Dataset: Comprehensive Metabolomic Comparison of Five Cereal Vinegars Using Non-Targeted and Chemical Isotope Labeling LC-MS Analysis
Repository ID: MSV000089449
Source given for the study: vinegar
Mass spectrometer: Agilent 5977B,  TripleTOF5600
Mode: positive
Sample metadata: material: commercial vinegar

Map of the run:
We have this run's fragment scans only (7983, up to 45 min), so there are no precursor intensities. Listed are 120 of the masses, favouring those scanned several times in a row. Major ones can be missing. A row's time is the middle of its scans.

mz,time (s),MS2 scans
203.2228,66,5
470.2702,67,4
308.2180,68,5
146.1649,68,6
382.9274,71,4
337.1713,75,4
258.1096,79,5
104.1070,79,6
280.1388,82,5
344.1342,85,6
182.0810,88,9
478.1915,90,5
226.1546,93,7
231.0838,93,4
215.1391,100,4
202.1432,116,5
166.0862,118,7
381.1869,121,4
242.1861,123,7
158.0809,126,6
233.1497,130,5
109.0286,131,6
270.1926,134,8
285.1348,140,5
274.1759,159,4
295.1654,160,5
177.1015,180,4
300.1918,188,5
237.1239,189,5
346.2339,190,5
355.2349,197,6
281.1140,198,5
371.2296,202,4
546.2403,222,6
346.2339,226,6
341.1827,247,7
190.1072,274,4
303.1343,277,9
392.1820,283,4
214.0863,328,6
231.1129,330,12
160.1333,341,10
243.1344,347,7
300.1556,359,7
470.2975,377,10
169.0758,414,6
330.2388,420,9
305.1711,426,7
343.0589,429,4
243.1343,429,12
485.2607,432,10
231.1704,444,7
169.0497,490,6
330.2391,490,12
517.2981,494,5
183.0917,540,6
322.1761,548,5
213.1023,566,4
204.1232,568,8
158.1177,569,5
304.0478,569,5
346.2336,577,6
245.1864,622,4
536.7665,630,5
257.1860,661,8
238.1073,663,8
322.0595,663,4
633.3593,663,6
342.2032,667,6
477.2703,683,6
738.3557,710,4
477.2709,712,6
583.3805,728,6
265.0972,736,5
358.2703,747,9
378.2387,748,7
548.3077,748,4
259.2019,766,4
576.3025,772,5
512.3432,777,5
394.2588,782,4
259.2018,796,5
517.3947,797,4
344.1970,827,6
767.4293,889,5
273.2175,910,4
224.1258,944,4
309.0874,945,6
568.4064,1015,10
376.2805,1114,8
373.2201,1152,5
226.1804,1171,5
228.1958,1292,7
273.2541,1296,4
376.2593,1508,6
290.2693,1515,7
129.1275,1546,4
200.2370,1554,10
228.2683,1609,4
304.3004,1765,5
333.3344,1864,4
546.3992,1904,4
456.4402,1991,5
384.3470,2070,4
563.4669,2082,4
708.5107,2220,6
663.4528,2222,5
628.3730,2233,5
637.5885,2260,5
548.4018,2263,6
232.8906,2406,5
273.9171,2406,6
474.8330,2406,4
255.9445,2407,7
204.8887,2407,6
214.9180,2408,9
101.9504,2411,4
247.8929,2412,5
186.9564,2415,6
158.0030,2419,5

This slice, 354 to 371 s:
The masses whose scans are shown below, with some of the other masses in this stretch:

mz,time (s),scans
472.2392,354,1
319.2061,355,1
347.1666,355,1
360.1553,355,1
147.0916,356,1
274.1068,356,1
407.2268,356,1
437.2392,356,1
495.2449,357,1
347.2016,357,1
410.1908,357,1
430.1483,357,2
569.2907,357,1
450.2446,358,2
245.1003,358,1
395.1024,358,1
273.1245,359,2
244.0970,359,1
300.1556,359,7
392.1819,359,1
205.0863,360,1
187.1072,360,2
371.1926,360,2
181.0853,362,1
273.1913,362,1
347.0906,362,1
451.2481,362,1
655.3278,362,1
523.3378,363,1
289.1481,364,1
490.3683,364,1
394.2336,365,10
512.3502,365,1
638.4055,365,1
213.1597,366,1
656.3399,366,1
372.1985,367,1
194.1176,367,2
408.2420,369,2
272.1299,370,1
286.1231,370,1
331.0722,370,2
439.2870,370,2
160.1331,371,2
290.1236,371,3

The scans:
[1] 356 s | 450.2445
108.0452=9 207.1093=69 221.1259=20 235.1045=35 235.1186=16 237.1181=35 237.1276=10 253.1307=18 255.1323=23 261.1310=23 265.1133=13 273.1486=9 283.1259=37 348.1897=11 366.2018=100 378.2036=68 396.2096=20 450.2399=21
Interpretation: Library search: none. Formula: undetermined. Fragments with one fitting formula: 108.0452 C6H6NO+.

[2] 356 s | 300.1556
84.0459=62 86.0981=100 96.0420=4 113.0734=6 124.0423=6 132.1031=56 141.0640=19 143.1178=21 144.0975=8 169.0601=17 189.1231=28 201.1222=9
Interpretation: Best ion formula, uncertain: C13H22N3O5+. The call may need more than this one scan.

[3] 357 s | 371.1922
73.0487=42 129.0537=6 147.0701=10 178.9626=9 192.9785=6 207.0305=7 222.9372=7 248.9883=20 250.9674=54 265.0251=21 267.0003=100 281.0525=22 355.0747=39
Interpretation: Reads as siloxane background ion.

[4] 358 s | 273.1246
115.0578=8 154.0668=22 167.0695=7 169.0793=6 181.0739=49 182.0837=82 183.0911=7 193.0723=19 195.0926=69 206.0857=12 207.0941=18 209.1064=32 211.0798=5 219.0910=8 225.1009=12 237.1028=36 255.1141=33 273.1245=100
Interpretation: Ion C15H17N2O3+, likely [M+H]+ of C15H16N2O3; structure open.
Peak formulas, by exact mass: 167.0695 = C9H11O3+ | 181.0739 = C9H11NO3+• | 182.0837 = C12H10N2+• | 183.0911 = C12H11N2+ loss of C3H6O3 | 195.0926 = C13H11N2+ loss of C2H6O3 | 206.0857 = C14H10N2+• | 209.1064 = C14H13N2+ loss of CH2O2 + H2O | 219.0910 = C15H11N2+ loss of 3 H2O | 237.1028 = C15H13N2O+ loss of 2 H2O | 255.1141 = C15H15N2O2+ loss of H2O | 273.1245 = C15H17N2O3+ precursor
Chance of each structure for C15H16N2O3 [M+H]+: 4-(9H-Pyrido[3,4-b]indol-1-yl)-1,2,4-butanetriol, OCC(O)CC(O)c1nccc2c1[nH]c1ccccc12 (19%) | OCC(O)C(O)Cc1nccc2c1[nH]c1ccccc12 (in silico) (12%) | none of these (69%)

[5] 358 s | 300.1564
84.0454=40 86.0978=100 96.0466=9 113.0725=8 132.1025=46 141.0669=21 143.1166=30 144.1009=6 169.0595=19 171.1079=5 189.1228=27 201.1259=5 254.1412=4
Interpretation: Best ion formula, uncertain: C13H22N3O5+. The call may need more than this one scan.

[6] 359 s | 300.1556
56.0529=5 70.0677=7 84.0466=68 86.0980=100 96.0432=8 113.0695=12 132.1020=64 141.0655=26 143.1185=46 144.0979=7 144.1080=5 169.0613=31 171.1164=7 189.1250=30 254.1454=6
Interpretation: Best ion formula, uncertain: C13H22N3O5+. The call may need more than this one scan.
Peak formulas, by exact mass: 132.1020 = C6H14NO2+ | 141.0655 = C6H9N2O2+ | 143.1185 = C7H15N2O+ | 169.0613 = C7H9N2O3+ | 189.1250 = C8H17N2O3+

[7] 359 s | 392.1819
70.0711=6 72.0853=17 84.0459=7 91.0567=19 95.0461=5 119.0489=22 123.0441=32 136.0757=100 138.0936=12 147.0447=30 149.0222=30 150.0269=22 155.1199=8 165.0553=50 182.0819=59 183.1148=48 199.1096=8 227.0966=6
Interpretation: Composition C19H26N3O6+; not identified further.
Peak formulas, by exact mass: 119.0489 = C8H7O+ | 123.0441 = C7H7O2+ | 136.0757 = C8H10NO+ | 147.0447 = C9H7O2+ | 165.0553 = C9H9O3+ | 182.0819 = C9H12NO3+ | 199.1096 = C9H15N2O3+

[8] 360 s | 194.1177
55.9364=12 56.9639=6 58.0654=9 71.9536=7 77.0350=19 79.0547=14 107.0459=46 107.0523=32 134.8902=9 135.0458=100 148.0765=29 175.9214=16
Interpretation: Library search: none. Formula: undetermined. Mass differences fit C2H6O to 148.0765. Fragments with one fitting formula: 79.0547 C6H7+, 58.0654 C3H8N+.

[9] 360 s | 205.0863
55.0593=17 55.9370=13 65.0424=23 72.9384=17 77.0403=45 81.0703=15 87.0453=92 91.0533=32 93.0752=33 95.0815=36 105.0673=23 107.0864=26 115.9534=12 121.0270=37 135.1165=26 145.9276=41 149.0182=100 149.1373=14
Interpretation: Best ion formula, uncertain: C12H13O3+. A better scan would help confirm this. Some main peaks are unassigned, so the spectrum may be mixed.

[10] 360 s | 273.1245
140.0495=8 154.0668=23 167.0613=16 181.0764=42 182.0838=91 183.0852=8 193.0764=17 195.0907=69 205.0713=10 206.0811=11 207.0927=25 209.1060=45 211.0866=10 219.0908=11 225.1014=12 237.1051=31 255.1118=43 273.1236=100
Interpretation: Ion C15H17N2O3+, likely [M+H]+ of C15H16N2O3; structure open.
Peak formulas, by exact mass: 140.0495 = C10H6N+ | 167.0613 = C11H7N2+ | 181.0764 = C12H9N2+ loss of C3H8O3 | 182.0838 = C12H10N2+• | 193.0764 = C13H9N2+ | 195.0907 = C13H11N2+ loss of C2H6O3 | 206.0811 = C11H12NO3+ loss of C4H5N | 207.0927 = C14H11N2+ | 209.1060 = C11H15NO3+• | 211.0866 = C13H11N2O+ loss of C2H6O2 | 219.0908 = C15H11N2+ loss of 3 H2O | 225.1014 = C14H13N2O+ loss of CH4O2 | 255.1118 = C15H15N2O2+ loss of H2O | 273.1236 = C15H17N2O3+ precursor
Chance of each structure for C15H16N2O3 [M+H]+: 4-(9H-Pyrido[3,4-b]indol-1-yl)-1,2,4-butanetriol, OCC(O)CC(O)c1nccc2c1[nH]c1ccccc12 (19%) | OCC(O)C(O)Cc1nccc2c1[nH]c1ccccc12 (in silico) (12%) | none of these (69%)

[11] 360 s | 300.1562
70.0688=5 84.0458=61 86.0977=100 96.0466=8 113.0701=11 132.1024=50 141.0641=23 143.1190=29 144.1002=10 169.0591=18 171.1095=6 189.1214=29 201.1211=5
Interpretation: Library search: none. Formula: undetermined. Fragments with one fitting formula: 143.1190 C7H15N2O+, 86.0977 C5H12N+. Commonly read as 86.0977 (leucine or isoleucine immonium), though other structures fit.

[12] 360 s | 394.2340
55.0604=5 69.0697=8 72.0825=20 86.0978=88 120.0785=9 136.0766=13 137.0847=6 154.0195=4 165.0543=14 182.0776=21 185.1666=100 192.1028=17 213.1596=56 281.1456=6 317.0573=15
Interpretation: [M+H]+ of C20H31N3O5; a weak lead is Leu-Val-Tyr, CC(C)CC(N)C(=O)NC(C(=O)NC(Cc1ccc(O)cc1)C(=O)O)C(C)C or something close to it. Class: Polypeptides.
Peak formulas, by exact mass: 69.0697 = C5H9+ | 86.0978 = C5H12N+ | 136.0766 = C8H10NO+ | 165.0543 = C9H9O3+ | 182.0776 = C4H12N3O5+ | 185.1666 = C10H21N2O+ | 192.1028 = C11H14NO2+ | 213.1596 = C11H21N2O2+
Chance of each structure for C20H31N3O5 [M+H]+: Leu-Val-Tyr, CC(C)CC(N)C(=O)NC(C(=O)NC(Cc1ccc(O)cc1)C(=O)O)C(C)C (36%) | Ile-Val-Tyr, CCC(C)C(N)C(=O)NC(C(=O)NC(Cc1ccc(O)cc1)C(=O)O)C(C)C (12%) | none of these (52%)

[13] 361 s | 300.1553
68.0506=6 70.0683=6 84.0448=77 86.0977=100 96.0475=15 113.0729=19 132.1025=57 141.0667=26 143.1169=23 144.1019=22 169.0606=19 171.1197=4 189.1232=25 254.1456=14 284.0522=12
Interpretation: Ion C13H22N3O5+, likely [M+H]+ of C13H21N3O5; structure open. Class: Carboxylic acids and derivatives.
Peak formulas, by exact mass: 68.0506 = C4H6N+ | 84.0448 = C4H6NO+ | 86.0977 = C5H12N+ | 132.1025 = C6H14NO2+ | 141.0667 = C6H9N2O2+ | 144.1019 = C7H14NO2+ | 169.0606 = C7H9N2O3+ | 189.1232 = C8H17N2O3+
Chance of each structure for C13H21N3O5 [M+H]+: CC(C)CC(NC(=O)CNC(=O)C1CCC(=O)N1)C(=O)O (in silico) (15%) | none of these (85%)

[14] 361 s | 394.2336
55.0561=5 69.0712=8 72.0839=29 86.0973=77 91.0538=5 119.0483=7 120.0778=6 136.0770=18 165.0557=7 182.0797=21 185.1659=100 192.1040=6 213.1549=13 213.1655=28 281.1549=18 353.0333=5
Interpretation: [M+H]+ of C20H31N3O5; a weak lead is Leu-Val-Tyr, CC(C)CC(N)C(=O)NC(C(=O)NC(Cc1ccc(O)cc1)C(=O)O)C(C)C or something close to it. Class: Polypeptides.
Peak formulas, by exact mass: 69.0712 = C5H9+ | 86.0973 = C5H12N+ | 91.0538 = C7H7+ | 120.0778 = C3H10N3O2+ | 136.0770 = C8H10NO+ | 165.0557 = C9H9O3+ | 185.1659 = C10H21N2O+ | 213.1655 = C16H21+ | 281.1549 = C19H21O2+
Chance of each structure for C20H31N3O5 [M+H]+: Leu-Val-Tyr, CC(C)CC(N)C(=O)NC(C(=O)NC(Cc1ccc(O)cc1)C(=O)O)C(C)C (37%) | Ile-Val-Tyr, CCC(C)C(N)C(=O)NC(C(=O)NC(Cc1ccc(O)cc1)C(=O)O)C(C)C (12%) | none of these (51%)

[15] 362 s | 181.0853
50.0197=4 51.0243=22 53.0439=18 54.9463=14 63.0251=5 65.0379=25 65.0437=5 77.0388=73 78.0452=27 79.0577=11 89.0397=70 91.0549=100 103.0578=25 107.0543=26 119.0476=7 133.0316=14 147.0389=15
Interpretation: Ion C10H13O3+, likely [M+H]+ of C10H12O3; structure open.
Peak formulas, by exact mass: 65.0379 = C5H5+ | 77.0388 = C6H5+ | 89.0397 = C7H5+ loss of C3H8O3 | 91.0549 = C7H7+ loss of C3H6O3

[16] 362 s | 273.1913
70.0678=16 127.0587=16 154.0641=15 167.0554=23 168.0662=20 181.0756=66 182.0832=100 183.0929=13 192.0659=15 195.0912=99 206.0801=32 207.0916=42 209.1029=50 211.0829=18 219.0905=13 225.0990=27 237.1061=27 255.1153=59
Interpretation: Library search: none. Formula: undetermined.

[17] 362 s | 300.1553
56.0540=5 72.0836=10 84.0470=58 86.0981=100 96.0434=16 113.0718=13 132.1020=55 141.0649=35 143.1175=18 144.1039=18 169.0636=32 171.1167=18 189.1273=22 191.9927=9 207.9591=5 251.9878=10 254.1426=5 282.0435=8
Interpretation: Best ion formula, uncertain: C13H22N3O5+. The call may need more than this one scan. Some main peaks are unassigned, so the spectrum may be mixed.

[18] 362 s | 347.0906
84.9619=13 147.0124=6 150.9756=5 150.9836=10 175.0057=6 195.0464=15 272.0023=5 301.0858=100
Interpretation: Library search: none. Candidate ion formulas, none certain: C15H21Cl2N2O3+, score 0.08. Mass differences fit CH2O2 to 301.0858.

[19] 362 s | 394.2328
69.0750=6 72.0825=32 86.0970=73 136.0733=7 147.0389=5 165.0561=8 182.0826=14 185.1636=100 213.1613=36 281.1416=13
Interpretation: Composition C20H32N3O5+; not identified further. Class: Polypeptides.
Peak formulas, by exact mass: 86.0970 = C5H12N+ | 165.0561 = C9H9O3+ | 182.0826 = C9H12NO3+ | 213.1613 = C11H21N2O2+ | 281.1416 = C18H19NO2+•

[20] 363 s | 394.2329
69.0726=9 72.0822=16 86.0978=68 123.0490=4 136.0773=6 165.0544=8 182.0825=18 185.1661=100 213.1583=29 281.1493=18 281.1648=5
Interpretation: Ion C20H32N3O5+, likely [M+H]+ of C20H31N3O5; structure open. Class: Polypeptides. A better scan would help confirm this.
Peak formulas, by exact mass: 165.0544 = C9H9O3+ | 182.0825 = C9H12NO3+ | 185.1661 = C10H21N2O+ | 281.1493 = C14H21N2O4+ | 281.1648 = C18H21N2O+
Chance of each structure for C20H31N3O5 [M+H]+: Ile-Val-Tyr, CCC(C)C(N)C(=O)NC(C(=O)NC(Cc1ccc(O)cc1)C(=O)O)C(C)C (6%) | Val-Ile-Tyr, CCC(C)C(NC(=O)C(N)C(C)C)C(=O)NC(Cc1ccc(O)cc1)C(=O)O (4%) | none of these (90%)

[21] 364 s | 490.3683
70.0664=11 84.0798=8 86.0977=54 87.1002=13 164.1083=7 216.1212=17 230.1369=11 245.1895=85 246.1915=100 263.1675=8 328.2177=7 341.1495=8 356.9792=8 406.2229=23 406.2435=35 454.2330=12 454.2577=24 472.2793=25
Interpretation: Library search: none. Formula: undetermined. Fragments with one fitting formula: 164.1083 C10H14NO+, 86.0977 C5H12N+, 84.0798 C5H10N+, 70.0664 C4H8N+. Commonly read as 86.0977 (leucine or isoleucine immonium), though other structures fit.

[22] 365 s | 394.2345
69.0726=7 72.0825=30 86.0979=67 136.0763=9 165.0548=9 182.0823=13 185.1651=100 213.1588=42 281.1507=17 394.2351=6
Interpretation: [M+H]+ of C20H31N3O5; a weak lead is Leu-Val-Tyr, CC(C)CC(N)C(=O)NC(C(=O)NC(Cc1ccc(O)cc1)C(=O)O)C(C)C or something close to it. Class: Polypeptides.
Peak formulas, by exact mass: 136.0763 = C8H10NO+ | 165.0548 = C9H9O3+ | 182.0823 = C9H12NO3+ | 185.1651 = C10H21N2O+ | 213.1588 = C11H21N2O2+ | 281.1507 = C14H21N2O4+ | 394.2351 = C20H32N3O5+ precursor
Chance of each structure for C20H31N3O5 [M+H]+: Leu-Val-Tyr, CC(C)CC(N)C(=O)NC(C(=O)NC(Cc1ccc(O)cc1)C(=O)O)C(C)C (37%) | Ile-Val-Tyr, CCC(C)C(N)C(=O)NC(C(=O)NC(Cc1ccc(O)cc1)C(=O)O)C(C)C (12%) | none of these (51%)

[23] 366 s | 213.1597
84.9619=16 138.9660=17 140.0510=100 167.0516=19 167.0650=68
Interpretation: Ion C11H21N2O2+, likely [M+H]+ of C11H20N2O2; structure open. Some main peaks are unassigned, so the spectrum may be mixed.

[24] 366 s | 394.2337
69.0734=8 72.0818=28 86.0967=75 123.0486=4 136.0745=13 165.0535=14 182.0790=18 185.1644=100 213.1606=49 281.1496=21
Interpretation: [M+H]+ of C20H31N3O5; a weak lead is Leu-Val-Tyr, CC(C)CC(N)C(=O)NC(C(=O)NC(Cc1ccc(O)cc1)C(=O)O)C(C)C or something close to it. Class: Polypeptides.
Peak formulas, by exact mass: 72.0818 = C4H10N+ | 86.0967 = C5H12N+ | 165.0535 = C7H7N3O2+• | 185.1644 = C10H21N2O+ | 213.1606 = C11H21N2O2+ | 281.1496 = C14H21N2O4+
Chance of each structure for C20H31N3O5 [M+H]+: Leu-Val-Tyr, CC(C)CC(N)C(=O)NC(C(=O)NC(Cc1ccc(O)cc1)C(=O)O)C(C)C (37%) | Ile-Val-Tyr, CCC(C)C(N)C(=O)NC(C(=O)NC(Cc1ccc(O)cc1)C(=O)O)C(C)C (12%) | none of these (51%)

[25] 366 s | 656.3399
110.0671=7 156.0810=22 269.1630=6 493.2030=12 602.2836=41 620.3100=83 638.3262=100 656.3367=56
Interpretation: Formula only (level 4): ion C40H47FNO6+; adduct uncertain.
Peak formulas, by exact mass: 602.2836 = C40H39FO4+• | 620.3100 = C40H44O6+• | 638.3262 = C40H45FNO5+ loss of H2O | 656.3367 = C40H47FNO6+ precursor

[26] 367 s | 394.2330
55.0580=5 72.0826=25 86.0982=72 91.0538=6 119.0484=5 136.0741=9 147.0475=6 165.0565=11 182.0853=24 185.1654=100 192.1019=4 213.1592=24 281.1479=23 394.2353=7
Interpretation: Ion C20H32N3O5+, likely [M+H]+ of C20H31N3O5; structure open. Class: Polypeptides.
Peak formulas, by exact mass: 91.0538 = C7H7+ | 119.0484 = C8H7O+ | 165.0565 = C12H7N+• | 182.0853 = C12H10N2+• | 185.1654 = C10H21N2O+ | 192.1019 = C11H14NO2+ | 213.1592 = C11H21N2O2+ | 394.2353 = C20H32N3O5+ precursor
Chance of each structure for C20H31N3O5 [M+H]+: Ile-Val-Tyr, CCC(C)C(N)C(=O)NC(C(=O)NC(Cc1ccc(O)cc1)C(=O)O)C(C)C (6%) | Val-Ile-Tyr, CCC(C)C(NC(=O)C(N)C(C)C)C(=O)NC(Cc1ccc(O)cc1)C(=O)O (5%) | none of these (89%)

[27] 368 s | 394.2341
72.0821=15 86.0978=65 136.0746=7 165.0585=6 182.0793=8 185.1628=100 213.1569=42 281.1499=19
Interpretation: Composition C20H32N3O5+; not identified further. A better scan would help confirm this. Some main peaks are unassigned, so the spectrum may be mixed.

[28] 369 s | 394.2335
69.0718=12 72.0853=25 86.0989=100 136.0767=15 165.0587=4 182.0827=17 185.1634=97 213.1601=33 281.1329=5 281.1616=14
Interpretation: Composition C20H32N3O5+; not identified further. A better scan would help confirm this.

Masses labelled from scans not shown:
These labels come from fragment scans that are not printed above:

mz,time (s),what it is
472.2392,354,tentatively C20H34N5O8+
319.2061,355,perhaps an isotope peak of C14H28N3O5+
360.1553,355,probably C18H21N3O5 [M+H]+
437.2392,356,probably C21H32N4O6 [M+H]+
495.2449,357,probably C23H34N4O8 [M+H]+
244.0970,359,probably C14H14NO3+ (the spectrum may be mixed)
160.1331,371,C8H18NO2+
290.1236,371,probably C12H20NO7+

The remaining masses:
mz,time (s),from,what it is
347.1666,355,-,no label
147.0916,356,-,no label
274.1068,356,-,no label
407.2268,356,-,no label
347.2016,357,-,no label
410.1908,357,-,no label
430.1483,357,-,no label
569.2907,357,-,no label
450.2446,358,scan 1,no label
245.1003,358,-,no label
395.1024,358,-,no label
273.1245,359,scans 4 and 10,probably C15H16N2O3 [M+H]+
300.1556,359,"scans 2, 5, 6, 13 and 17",probably C13H21N3O5 [M+H]+
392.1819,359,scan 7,C19H26N3O6+
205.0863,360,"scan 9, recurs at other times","tentatively C12H13O3+ (the spectrum may be mixed) (perhaps background, or a peak's tail)"
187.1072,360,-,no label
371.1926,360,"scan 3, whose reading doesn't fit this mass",no label
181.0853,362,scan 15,probably C10H12O3 [M+H]+
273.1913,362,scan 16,no label
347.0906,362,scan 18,no label
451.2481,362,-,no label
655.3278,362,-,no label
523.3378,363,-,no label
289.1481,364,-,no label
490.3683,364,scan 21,no label
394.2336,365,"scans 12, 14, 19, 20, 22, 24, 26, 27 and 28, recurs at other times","tentatively Leu-Val-Tyr or an isomer, C20H31N3O5 [M+H]+ (perhaps background, or a peak's tail)"
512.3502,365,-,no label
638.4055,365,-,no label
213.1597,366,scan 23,probably C11H20N2O2 [M+H]+ (the spectrum may be mixed)
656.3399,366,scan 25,C40H47FNO6+
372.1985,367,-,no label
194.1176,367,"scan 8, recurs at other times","no label (perhaps background, or a peak's tail)"
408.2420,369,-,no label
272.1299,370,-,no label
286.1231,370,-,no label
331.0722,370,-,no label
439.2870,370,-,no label